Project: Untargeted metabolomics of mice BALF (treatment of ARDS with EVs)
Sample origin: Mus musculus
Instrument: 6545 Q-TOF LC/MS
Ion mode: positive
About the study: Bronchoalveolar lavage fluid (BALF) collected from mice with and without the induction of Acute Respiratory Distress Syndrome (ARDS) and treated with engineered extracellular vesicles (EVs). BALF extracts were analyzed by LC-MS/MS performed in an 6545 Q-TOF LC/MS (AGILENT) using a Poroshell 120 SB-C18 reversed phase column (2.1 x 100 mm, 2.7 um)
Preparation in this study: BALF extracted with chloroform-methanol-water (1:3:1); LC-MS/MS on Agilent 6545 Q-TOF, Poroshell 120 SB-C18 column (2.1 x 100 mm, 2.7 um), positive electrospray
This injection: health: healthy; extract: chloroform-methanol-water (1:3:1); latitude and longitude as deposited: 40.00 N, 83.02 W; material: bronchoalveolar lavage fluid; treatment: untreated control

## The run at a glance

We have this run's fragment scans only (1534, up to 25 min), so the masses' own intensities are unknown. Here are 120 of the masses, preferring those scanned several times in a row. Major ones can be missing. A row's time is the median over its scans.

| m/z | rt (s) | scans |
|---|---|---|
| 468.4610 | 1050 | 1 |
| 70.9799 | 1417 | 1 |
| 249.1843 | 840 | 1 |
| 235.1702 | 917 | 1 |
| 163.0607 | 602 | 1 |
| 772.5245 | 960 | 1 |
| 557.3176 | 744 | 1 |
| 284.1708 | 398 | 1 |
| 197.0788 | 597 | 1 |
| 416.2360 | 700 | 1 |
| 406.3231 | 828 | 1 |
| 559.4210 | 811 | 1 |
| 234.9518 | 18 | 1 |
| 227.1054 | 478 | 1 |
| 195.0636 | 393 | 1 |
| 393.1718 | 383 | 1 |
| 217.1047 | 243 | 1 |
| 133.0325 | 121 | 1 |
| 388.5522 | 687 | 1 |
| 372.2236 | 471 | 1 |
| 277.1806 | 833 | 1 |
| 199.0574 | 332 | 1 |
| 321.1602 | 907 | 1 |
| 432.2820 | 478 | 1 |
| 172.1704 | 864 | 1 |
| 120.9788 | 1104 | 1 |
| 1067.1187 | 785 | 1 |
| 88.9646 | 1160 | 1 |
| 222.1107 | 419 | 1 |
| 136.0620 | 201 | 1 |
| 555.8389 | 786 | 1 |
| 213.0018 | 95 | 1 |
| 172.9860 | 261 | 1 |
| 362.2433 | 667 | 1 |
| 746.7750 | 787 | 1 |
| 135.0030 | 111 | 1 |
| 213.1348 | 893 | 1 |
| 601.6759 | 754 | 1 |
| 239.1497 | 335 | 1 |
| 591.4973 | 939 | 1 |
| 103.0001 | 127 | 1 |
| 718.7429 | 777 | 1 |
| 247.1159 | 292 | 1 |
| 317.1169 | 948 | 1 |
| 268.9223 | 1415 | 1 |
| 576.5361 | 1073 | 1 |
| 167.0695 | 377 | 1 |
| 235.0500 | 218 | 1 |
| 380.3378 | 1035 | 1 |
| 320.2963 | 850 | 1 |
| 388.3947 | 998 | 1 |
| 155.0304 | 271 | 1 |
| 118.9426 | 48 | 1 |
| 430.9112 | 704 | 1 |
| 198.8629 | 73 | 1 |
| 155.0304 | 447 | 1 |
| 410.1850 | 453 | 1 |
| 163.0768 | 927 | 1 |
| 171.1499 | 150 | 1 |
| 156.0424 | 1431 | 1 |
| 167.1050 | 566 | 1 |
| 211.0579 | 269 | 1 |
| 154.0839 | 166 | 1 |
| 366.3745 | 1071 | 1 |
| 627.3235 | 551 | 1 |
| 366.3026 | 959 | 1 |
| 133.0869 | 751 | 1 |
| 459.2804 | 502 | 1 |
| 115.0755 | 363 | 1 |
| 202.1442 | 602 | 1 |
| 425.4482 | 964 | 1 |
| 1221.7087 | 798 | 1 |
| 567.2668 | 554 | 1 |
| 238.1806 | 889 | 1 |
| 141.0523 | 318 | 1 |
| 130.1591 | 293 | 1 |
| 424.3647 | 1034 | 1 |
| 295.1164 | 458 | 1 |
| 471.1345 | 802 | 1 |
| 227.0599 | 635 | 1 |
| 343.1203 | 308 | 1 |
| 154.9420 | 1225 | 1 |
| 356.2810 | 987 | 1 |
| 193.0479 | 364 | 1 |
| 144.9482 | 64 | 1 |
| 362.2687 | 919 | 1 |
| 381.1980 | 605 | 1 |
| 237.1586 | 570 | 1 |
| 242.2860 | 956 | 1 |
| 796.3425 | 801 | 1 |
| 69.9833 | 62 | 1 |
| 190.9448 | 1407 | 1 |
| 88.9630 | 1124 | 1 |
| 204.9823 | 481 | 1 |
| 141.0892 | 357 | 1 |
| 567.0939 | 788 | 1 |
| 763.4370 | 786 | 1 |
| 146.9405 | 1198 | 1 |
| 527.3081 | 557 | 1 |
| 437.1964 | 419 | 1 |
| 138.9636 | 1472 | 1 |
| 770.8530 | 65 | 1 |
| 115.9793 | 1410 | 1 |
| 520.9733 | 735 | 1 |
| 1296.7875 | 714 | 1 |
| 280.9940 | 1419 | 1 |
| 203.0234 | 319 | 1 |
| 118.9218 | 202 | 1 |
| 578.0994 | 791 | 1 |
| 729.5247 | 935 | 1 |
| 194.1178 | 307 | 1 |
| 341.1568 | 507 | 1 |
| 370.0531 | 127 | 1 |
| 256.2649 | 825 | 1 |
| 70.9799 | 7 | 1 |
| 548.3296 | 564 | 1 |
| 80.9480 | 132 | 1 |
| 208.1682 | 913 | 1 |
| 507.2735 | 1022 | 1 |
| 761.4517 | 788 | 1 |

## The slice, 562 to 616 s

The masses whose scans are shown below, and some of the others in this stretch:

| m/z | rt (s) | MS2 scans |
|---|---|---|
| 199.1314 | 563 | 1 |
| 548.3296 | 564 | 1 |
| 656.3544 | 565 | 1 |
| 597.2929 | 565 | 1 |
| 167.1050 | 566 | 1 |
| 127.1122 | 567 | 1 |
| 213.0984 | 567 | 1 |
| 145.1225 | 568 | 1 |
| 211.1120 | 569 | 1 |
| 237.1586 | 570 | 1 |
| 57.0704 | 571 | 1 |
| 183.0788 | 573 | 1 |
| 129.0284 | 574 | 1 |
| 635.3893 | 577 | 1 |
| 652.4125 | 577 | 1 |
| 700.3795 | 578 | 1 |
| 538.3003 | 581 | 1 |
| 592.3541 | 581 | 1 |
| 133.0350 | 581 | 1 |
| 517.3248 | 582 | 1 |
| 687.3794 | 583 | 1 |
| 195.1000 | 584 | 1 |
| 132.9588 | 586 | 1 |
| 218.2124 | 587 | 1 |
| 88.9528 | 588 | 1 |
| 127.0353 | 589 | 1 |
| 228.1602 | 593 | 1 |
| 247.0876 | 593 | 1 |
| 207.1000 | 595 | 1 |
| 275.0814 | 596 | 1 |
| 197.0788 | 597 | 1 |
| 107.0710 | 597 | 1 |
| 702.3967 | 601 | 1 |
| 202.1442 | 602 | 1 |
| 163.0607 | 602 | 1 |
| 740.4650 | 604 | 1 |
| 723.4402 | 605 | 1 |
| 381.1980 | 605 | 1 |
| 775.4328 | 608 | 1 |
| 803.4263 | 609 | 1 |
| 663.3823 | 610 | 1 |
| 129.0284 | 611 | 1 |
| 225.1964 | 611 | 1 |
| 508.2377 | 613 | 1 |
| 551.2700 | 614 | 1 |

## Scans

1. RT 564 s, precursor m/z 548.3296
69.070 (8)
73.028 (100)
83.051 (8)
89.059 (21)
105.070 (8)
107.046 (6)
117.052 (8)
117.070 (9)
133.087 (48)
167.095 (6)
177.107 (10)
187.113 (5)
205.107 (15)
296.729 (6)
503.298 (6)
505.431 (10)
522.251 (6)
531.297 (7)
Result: C23H50NO13+; most likely C23H46O13 as [M+NH4]+. No structure assigned.
Fragment ions: 205.107 C9H17O5+ | 187.113 C13H15O+ | 133.087 C6H13O3+ | 117.070 C9H9+ | 105.070 C8H9+ | 89.059 C4H9O2+ | 73.028 C3H5O2+ | 69.070 C5H9+
Candidates for C23H46O13 [M+NH4]+, with the chance of each: O=C(O)CCOCCOCCOCCOCCOCCOCCOCCOCCOCCOCCO, p=0.39 | CC(OCCOCCOCCOCCOCCOCCOCCOCCOCCOCCO)C(=O)O, p=0.11 | COC(=O)COCCOCCOCCOCCOCCOCCOCCOCCOCCOCCO, p=0.11 | other, p=0.39

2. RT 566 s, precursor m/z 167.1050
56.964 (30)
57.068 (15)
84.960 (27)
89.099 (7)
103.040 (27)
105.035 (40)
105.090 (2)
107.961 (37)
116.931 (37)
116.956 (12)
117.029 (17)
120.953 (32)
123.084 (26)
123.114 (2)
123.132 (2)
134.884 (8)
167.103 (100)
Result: The ion is C8H16NaO2+. This ion alone may not settle the call. Some main peaks are unassigned, so the spectrum may be mixed.

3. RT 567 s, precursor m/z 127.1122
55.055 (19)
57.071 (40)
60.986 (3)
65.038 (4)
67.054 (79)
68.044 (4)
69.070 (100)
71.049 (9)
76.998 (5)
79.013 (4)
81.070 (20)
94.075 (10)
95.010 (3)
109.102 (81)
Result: C8H15O+; most likely C8H14O as [M+H]+. No structure assigned. Likely class: Organooxygen compounds.
Fragment ions: 109.102 C8H13+ | 81.070 C6H9+ | 71.049 C4H7O+ | 69.070 C5H9+ | 67.054 C5H7+ | 57.071 C4H9+ | 55.055 C4H7+
Candidates for C8H14O [M+H]+, with the chance of each: sulcatone, CC(=O)CCC=C(C)C, p=0.22 | 5-Octen-2-one, CCC=CCCC(C)=O, p=0.07 | 3,3-dimethylcyclohexan-1-one, CC1(C)CCCC(=O)C1, p=0.04 | 5-Methyl-5-hepten-2-one, CC=C(C)CCC(C)=O, p=0.03 | other, p=0.64

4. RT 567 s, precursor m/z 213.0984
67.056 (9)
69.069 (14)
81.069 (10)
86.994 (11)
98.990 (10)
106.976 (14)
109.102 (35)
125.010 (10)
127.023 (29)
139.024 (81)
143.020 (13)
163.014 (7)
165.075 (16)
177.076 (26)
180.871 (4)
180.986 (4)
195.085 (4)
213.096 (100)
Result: Best ion formula, uncertain: C7H17O7+. This scan alone may not settle the call.
Fragment ions: 213.096 precursor | 177.076 C7H13O5+ | 139.024 C3H7O6+

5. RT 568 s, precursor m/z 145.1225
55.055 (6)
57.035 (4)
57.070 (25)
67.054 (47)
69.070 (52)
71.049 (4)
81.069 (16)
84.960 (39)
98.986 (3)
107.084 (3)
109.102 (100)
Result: C8H17O2+; most likely C8H16O2 as [M+H]+. No structure assigned.
Fragment ions: 109.102 C8H13+ | 81.069 C6H9+ | 69.070 C5H9+ | 67.054 C5H7+ | 57.070 C4H9+ | 55.055 C4H7+

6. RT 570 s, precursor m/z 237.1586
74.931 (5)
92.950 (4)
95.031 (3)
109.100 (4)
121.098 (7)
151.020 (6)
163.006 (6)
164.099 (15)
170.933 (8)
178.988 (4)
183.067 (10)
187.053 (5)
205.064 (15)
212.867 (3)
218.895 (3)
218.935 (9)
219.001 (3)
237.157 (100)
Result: The ion is C11H22N2NaO2+. This ion alone may not settle the call.

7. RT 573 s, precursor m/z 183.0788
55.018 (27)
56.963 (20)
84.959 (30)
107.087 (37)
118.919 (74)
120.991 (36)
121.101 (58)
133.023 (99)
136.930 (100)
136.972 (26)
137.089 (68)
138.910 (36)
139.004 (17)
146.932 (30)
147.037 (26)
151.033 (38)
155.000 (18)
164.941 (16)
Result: Elutes with scan 5, and the two masses fit one molecule, C8H16O2, as [M+H]+ there and [M+K]+ here. The ion is then C8H16KO2+.

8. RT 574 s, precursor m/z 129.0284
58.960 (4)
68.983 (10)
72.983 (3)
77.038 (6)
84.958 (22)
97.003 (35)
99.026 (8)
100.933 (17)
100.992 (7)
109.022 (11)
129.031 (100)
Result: Likely inorganic or metal-containing ion.

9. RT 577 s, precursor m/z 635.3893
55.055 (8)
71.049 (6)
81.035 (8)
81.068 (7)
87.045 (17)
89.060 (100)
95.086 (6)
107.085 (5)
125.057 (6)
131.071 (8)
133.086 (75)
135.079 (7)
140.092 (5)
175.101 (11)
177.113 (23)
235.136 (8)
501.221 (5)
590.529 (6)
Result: [M+H]+ of C28H58O15, probably HO-PEG14-OH, OCCOCCOCCOCCOCCOCCOCCOCCOCCOCCOCCOCCOCCOCCO. This scan alone may not settle the call.
Fragment ions: 177.113 C8H17O4+ (piece *CCOCCOCCOCCO) | 133.086 C6H13O3+ (piece *CCOCCOCCO) | 131.071 C6H11O3+ | 107.085 C8H11+ | 95.086 C7H11+ | 89.060 C4H9O2+ (piece *CCOCCO) | 71.049 C4H7O+ | 55.055 C4H7+
Candidates for C28H58O15 [M+H]+, with the chance of each: HO-PEG14-OH, OCCOCCOCCOCCOCCOCCOCCOCCOCCOCCOCCOCCOCCOCCO, p=0.77 | other, p=0.23

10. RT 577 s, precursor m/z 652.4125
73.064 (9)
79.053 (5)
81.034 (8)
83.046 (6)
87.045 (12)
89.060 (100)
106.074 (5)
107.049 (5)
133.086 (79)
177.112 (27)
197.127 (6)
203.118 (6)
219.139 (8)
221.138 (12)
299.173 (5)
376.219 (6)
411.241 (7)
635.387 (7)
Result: Likely HO-PEG14-OH, OCCOCCOCCOCCOCCOCCOCCOCCOCCOCCOCCOCCOCCOCCO or a close isomer (C28H58O15, [M+NH4]+).
Fragment ions: 635.387 C28H59O15+ | 221.138 C10H21O5+ | 219.139 C14H19O2+ | 177.112 C8H17O4+ | 133.086 C6H13O3+ | 107.049 C7H7O+ | 89.060 C4H9O2+ | 87.045 C4H7O2+ | 81.034 C5H5O+ | 73.064 C4H9O+
Candidates for C28H58O15 [M+NH4]+, with the chance of each: HO-PEG14-OH, OCCOCCOCCOCCOCCOCCOCCOCCOCCOCCOCCOCCOCCOCCO, p=0.41 | other, p=0.59

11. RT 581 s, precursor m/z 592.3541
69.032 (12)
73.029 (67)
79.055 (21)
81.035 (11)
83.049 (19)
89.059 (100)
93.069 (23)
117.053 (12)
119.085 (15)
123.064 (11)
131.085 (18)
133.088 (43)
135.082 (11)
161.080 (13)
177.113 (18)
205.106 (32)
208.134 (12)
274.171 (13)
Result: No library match. No formula scored well.

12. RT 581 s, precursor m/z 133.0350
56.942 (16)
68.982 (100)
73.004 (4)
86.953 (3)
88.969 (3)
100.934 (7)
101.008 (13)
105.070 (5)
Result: Probably not a sample metabolite as such: magnesium adduct ion, MgC3H9O4+.

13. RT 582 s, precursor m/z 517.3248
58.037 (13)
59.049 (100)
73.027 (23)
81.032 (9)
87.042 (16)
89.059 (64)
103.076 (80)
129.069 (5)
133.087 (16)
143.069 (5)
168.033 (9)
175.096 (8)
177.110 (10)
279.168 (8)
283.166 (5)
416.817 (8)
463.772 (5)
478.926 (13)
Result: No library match. No formula scored well.

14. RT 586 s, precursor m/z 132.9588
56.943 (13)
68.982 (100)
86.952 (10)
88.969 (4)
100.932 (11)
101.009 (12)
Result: Likely inorganic or metal-containing ion.

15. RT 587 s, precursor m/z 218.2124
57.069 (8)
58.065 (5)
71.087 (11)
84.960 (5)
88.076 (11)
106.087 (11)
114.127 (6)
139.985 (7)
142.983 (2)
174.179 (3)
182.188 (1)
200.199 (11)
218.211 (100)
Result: C12H28NO2+; most likely C12H27NO2 as [M+H]+. No structure assigned.
Fragment ions: 218.211 precursor | 114.127 C7H16N+ | 106.087 C4H12NO2+ | 88.076 C4H10NO+ | 58.065 C3H8N+ | 57.069 C4H9+
Candidates, with the chance of each: 2-[2-hydroxyethyl(octyl)amino]ethanol, CCCCCCCCN(CCO)CCO as [M+H]+, p=0.29 | Dodecanoic acid, CCCCCCCCCCCC(=O)O as [M+NH4]+, p=0.06 | other, p=0.65

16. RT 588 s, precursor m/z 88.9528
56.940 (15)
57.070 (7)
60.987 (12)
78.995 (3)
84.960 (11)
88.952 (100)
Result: Likely inorganic or metal-containing ion.

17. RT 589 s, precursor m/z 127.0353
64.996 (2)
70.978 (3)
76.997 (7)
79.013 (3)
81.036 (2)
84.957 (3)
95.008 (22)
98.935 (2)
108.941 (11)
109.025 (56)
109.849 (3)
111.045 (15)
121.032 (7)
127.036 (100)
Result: Probably not a sample metabolite as such: magnesium adduct ion, MgC3H7N2O2+. This scan alone may not settle the call.

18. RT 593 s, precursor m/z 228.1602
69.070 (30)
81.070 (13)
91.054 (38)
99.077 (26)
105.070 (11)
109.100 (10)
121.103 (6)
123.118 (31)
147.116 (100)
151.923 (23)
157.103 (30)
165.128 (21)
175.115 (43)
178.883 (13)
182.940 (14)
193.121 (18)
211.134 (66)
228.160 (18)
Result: Best ion formula, uncertain: C12H22NO3+. This scan alone may not settle the call.

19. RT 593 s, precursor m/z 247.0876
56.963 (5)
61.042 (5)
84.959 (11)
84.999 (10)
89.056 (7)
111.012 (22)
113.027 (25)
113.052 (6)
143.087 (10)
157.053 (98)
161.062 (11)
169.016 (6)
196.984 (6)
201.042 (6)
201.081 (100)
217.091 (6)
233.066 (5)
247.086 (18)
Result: Probably not a sample metabolite as such: calcium adduct ion, CaC9H19O5+.

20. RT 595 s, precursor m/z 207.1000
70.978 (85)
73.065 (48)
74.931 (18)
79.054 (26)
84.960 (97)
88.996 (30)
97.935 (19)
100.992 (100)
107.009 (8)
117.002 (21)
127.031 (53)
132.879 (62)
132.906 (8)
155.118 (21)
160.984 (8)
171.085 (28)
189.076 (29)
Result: Best ion formula, uncertain: C10H16NaO3+. This ion alone may not settle the call. Some main peaks are unassigned, so the spectrum may be mixed.

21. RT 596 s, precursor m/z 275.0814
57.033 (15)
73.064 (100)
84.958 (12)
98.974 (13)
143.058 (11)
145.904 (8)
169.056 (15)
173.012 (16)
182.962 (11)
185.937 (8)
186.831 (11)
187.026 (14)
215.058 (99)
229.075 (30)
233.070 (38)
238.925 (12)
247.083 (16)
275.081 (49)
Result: Probably not a sample metabolite as such: calcium adduct ion, CaC10H19O6+.

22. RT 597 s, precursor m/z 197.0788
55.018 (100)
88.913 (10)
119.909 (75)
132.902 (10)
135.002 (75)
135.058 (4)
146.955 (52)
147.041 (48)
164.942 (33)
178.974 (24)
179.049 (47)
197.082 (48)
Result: Best ion formula, uncertain: C8H14NaO4+. This ion alone may not settle the call. Some main peaks are unassigned, so the spectrum may be mixed.

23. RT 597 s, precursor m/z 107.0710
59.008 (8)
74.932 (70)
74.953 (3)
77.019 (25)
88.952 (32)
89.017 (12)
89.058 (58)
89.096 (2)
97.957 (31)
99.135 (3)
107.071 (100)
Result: The ion is C4H11O3+. This scan alone may not settle the call.

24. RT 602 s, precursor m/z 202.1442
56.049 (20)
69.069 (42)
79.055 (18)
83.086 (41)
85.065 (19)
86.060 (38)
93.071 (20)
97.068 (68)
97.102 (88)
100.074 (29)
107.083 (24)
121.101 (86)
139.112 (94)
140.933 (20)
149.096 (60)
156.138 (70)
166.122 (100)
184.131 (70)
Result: C10H20NO3+; most likely C10H19NO3 as [M+H]+. No structure assigned.
Fragment ions: 166.122 C10H16NO+ | 156.138 C9H18NO+ | 149.096 C10H13O+ | 139.112 C9H15O+ | 121.101 C9H13+ | 97.102 C7H13+ | 93.071 C7H9+ | 86.060 C4H8NO+ | 85.065 C5H9O+ | 83.086 C6H11+ | 79.055 C6H7+ | 69.069 C5H9+ | 56.049 C3H6N+
Candidates for C10H19NO3 [M+H]+, with the chance of each: 10-amino-10-oxodecanoic acid, NC(=O)CCCCCCCCC(=O)O, p=0.45 | other, p=0.55

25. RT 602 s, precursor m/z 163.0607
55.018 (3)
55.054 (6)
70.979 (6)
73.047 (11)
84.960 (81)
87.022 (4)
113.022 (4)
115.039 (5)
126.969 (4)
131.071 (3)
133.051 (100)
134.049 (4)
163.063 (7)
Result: Best ion formula, uncertain: C6H11O5+.
Fragment ions: 133.051 C5H9O4+ | 115.039 C5H7O3+ | 55.054 C4H7+

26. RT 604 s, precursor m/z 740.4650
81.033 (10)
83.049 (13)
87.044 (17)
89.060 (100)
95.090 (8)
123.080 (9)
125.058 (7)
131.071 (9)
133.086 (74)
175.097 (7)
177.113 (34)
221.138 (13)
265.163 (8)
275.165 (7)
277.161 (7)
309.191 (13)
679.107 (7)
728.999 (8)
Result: Tentatively HO-PEG16-OH, OCCOCCOCCOCCOCCOCCOCCOCCOCCOCCOCCOCCOCCOCCOCCOCCO or a related isomer (C32H66O17, [M+NH4]+).
Fragment ions: 309.191 C14H29O7+ | 275.165 C17H23O3+ | 221.138 C10H21O5+ | 177.113 C8H17O4+ | 175.097 C8H15O4+ | 133.086 C6H13O3+ | 131.071 C6H11O3+ | 89.060 C4H9O2+ | 87.044 C4H7O2+ | 83.049 C5H7O+
Candidates for C32H66O17 [M+NH4]+, with the chance of each: HO-PEG16-OH, OCCOCCOCCOCCOCCOCCOCCOCCOCCOCCOCCOCCOCCOCCOCCOCCO, p=0.45 | other, p=0.55

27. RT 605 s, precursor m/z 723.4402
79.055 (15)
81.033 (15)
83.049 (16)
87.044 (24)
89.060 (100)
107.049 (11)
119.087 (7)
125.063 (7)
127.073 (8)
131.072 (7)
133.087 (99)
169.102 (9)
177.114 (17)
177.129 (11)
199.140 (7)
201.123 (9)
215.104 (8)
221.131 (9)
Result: Elutes with scan 26, and together they fit one molecule, C32H66O17, as [M+NH4]+ there and [M+H]+ here. HO-PEG16-OH, OCCOCCOCCOCCOCCOCCOCCOCCOCCOCCOCCOCCOCCOCCOCCOCCO; C32H66O17, [M+H]+. No standard was run.
Fragment ions: 177.129 C12H17O+ | 169.102 C13H13+ | 133.087 C6H13O3+ (piece *CCOCCOCCO) | 107.049 C7H7O+ | 89.060 C4H9O2+ (piece *CCOCCO) | 87.044 C4H7O2+ | 83.049 C5H7O+ | 81.033 C5H5O+ | 79.055 C6H7+
Candidates for C32H66O17 [M+H]+, with the chance of each: HO-PEG16-OH, OCCOCCOCCOCCOCCOCCOCCOCCOCCOCCOCCOCCOCCOCCOCCOCCO, p=1.00 | other, p=0.00

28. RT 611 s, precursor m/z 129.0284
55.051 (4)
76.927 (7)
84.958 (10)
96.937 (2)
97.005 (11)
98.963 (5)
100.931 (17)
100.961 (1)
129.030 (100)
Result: Likely inorganic or metal-containing ion. This scan alone may not settle the call.

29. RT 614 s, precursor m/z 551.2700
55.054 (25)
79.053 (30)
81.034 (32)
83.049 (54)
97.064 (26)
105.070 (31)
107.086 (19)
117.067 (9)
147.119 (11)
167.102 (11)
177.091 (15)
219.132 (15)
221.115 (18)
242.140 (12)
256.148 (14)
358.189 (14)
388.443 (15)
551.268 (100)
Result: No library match. No formula scored well.

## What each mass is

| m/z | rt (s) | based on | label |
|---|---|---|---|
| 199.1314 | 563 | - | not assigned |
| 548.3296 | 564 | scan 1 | probably C23H46O13 [M+NH4]+ |
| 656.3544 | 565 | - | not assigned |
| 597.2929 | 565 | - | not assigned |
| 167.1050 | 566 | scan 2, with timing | probably [M+Na]+ of the molecule that gives 145.1225 (C8H16O2) |
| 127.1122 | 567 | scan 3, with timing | probably [M+H-H2O]+ of the molecule that gives 145.1225 (C8H16O2) |
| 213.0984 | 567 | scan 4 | tentatively C7H17O7+ |
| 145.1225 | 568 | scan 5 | probably C8H16O2 [M+H]+ |
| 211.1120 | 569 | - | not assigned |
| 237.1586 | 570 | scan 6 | probably C11H22N2NaO2+ |
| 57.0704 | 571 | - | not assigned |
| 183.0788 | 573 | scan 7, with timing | probably [M+K]+ of the molecule that gives 145.1225 (C8H16O2) |
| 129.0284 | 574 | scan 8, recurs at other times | probably an inorganic or metal-containing ion (perhaps background, or a peak's tail) |
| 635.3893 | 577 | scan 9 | likely HO-PEG14-OH, C28H58O15 [M+H]+, usually a lab contaminant |
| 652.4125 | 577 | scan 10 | likely HO-PEG14-OH or an isomer, C28H58O15 [M+NH4]+, usually a lab contaminant |
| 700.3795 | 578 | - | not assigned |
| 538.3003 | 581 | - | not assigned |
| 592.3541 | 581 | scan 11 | not assigned |
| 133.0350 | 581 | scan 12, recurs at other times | probably a magnesium adduct ion (perhaps background, or a peak's tail) |
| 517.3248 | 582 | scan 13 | not assigned |
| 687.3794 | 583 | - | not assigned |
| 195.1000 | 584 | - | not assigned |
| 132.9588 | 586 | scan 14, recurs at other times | probably an inorganic or metal-containing ion (perhaps background, or a peak's tail) |
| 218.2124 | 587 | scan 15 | probably C12H27NO2 [M+H]+ |
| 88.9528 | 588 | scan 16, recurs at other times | probably an inorganic or metal-containing ion (perhaps background, or a peak's tail) |
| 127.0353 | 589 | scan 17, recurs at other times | probably a magnesium adduct ion (perhaps background, or a peak's tail) |
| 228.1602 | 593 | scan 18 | tentatively C12H22NO3+ |
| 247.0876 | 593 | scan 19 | probably a calcium adduct ion |
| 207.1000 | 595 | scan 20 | tentatively C10H16NaO3+ (the spectrum may be mixed) |
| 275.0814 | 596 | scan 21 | probably a calcium adduct ion |
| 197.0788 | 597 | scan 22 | tentatively C8H14NaO4+ (the spectrum may be mixed) |
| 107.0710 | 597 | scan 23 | probably C4H11O3+ |
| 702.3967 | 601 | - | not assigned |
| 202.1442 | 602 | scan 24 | probably C10H19NO3 [M+H]+ |
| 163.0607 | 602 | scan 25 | tentatively C6H11O5+ |
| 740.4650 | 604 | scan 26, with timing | probably [M+NH4]+ of the molecule that gives 723.4402 (HO-PEG16-OH), usually a lab contaminant |
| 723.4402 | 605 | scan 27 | HO-PEG16-OH, C32H66O17 [M+H]+, usually a lab contaminant |
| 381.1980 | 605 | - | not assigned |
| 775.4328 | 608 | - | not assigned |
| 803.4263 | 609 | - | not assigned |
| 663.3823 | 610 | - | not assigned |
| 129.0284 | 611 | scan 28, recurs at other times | probably an inorganic or metal-containing ion (perhaps background, or a peak's tail) |
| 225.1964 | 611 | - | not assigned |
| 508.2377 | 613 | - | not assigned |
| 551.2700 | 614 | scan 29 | not assigned |

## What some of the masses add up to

- At 568 s, 4 masses probably come from one molecule, C8H16O2: 145.1225 [M+H]+, 167.1050 [M+Na]+, 183.0788 [M+K]+ and 127.1122 [M+H-H2O]+.
- At 605 s, 2 masses probably come from one molecule, HO-PEG16-OH (C32H66O17), usually a lab contaminant: 723.4402 [M+H]+ and 740.4650 [M+NH4]+.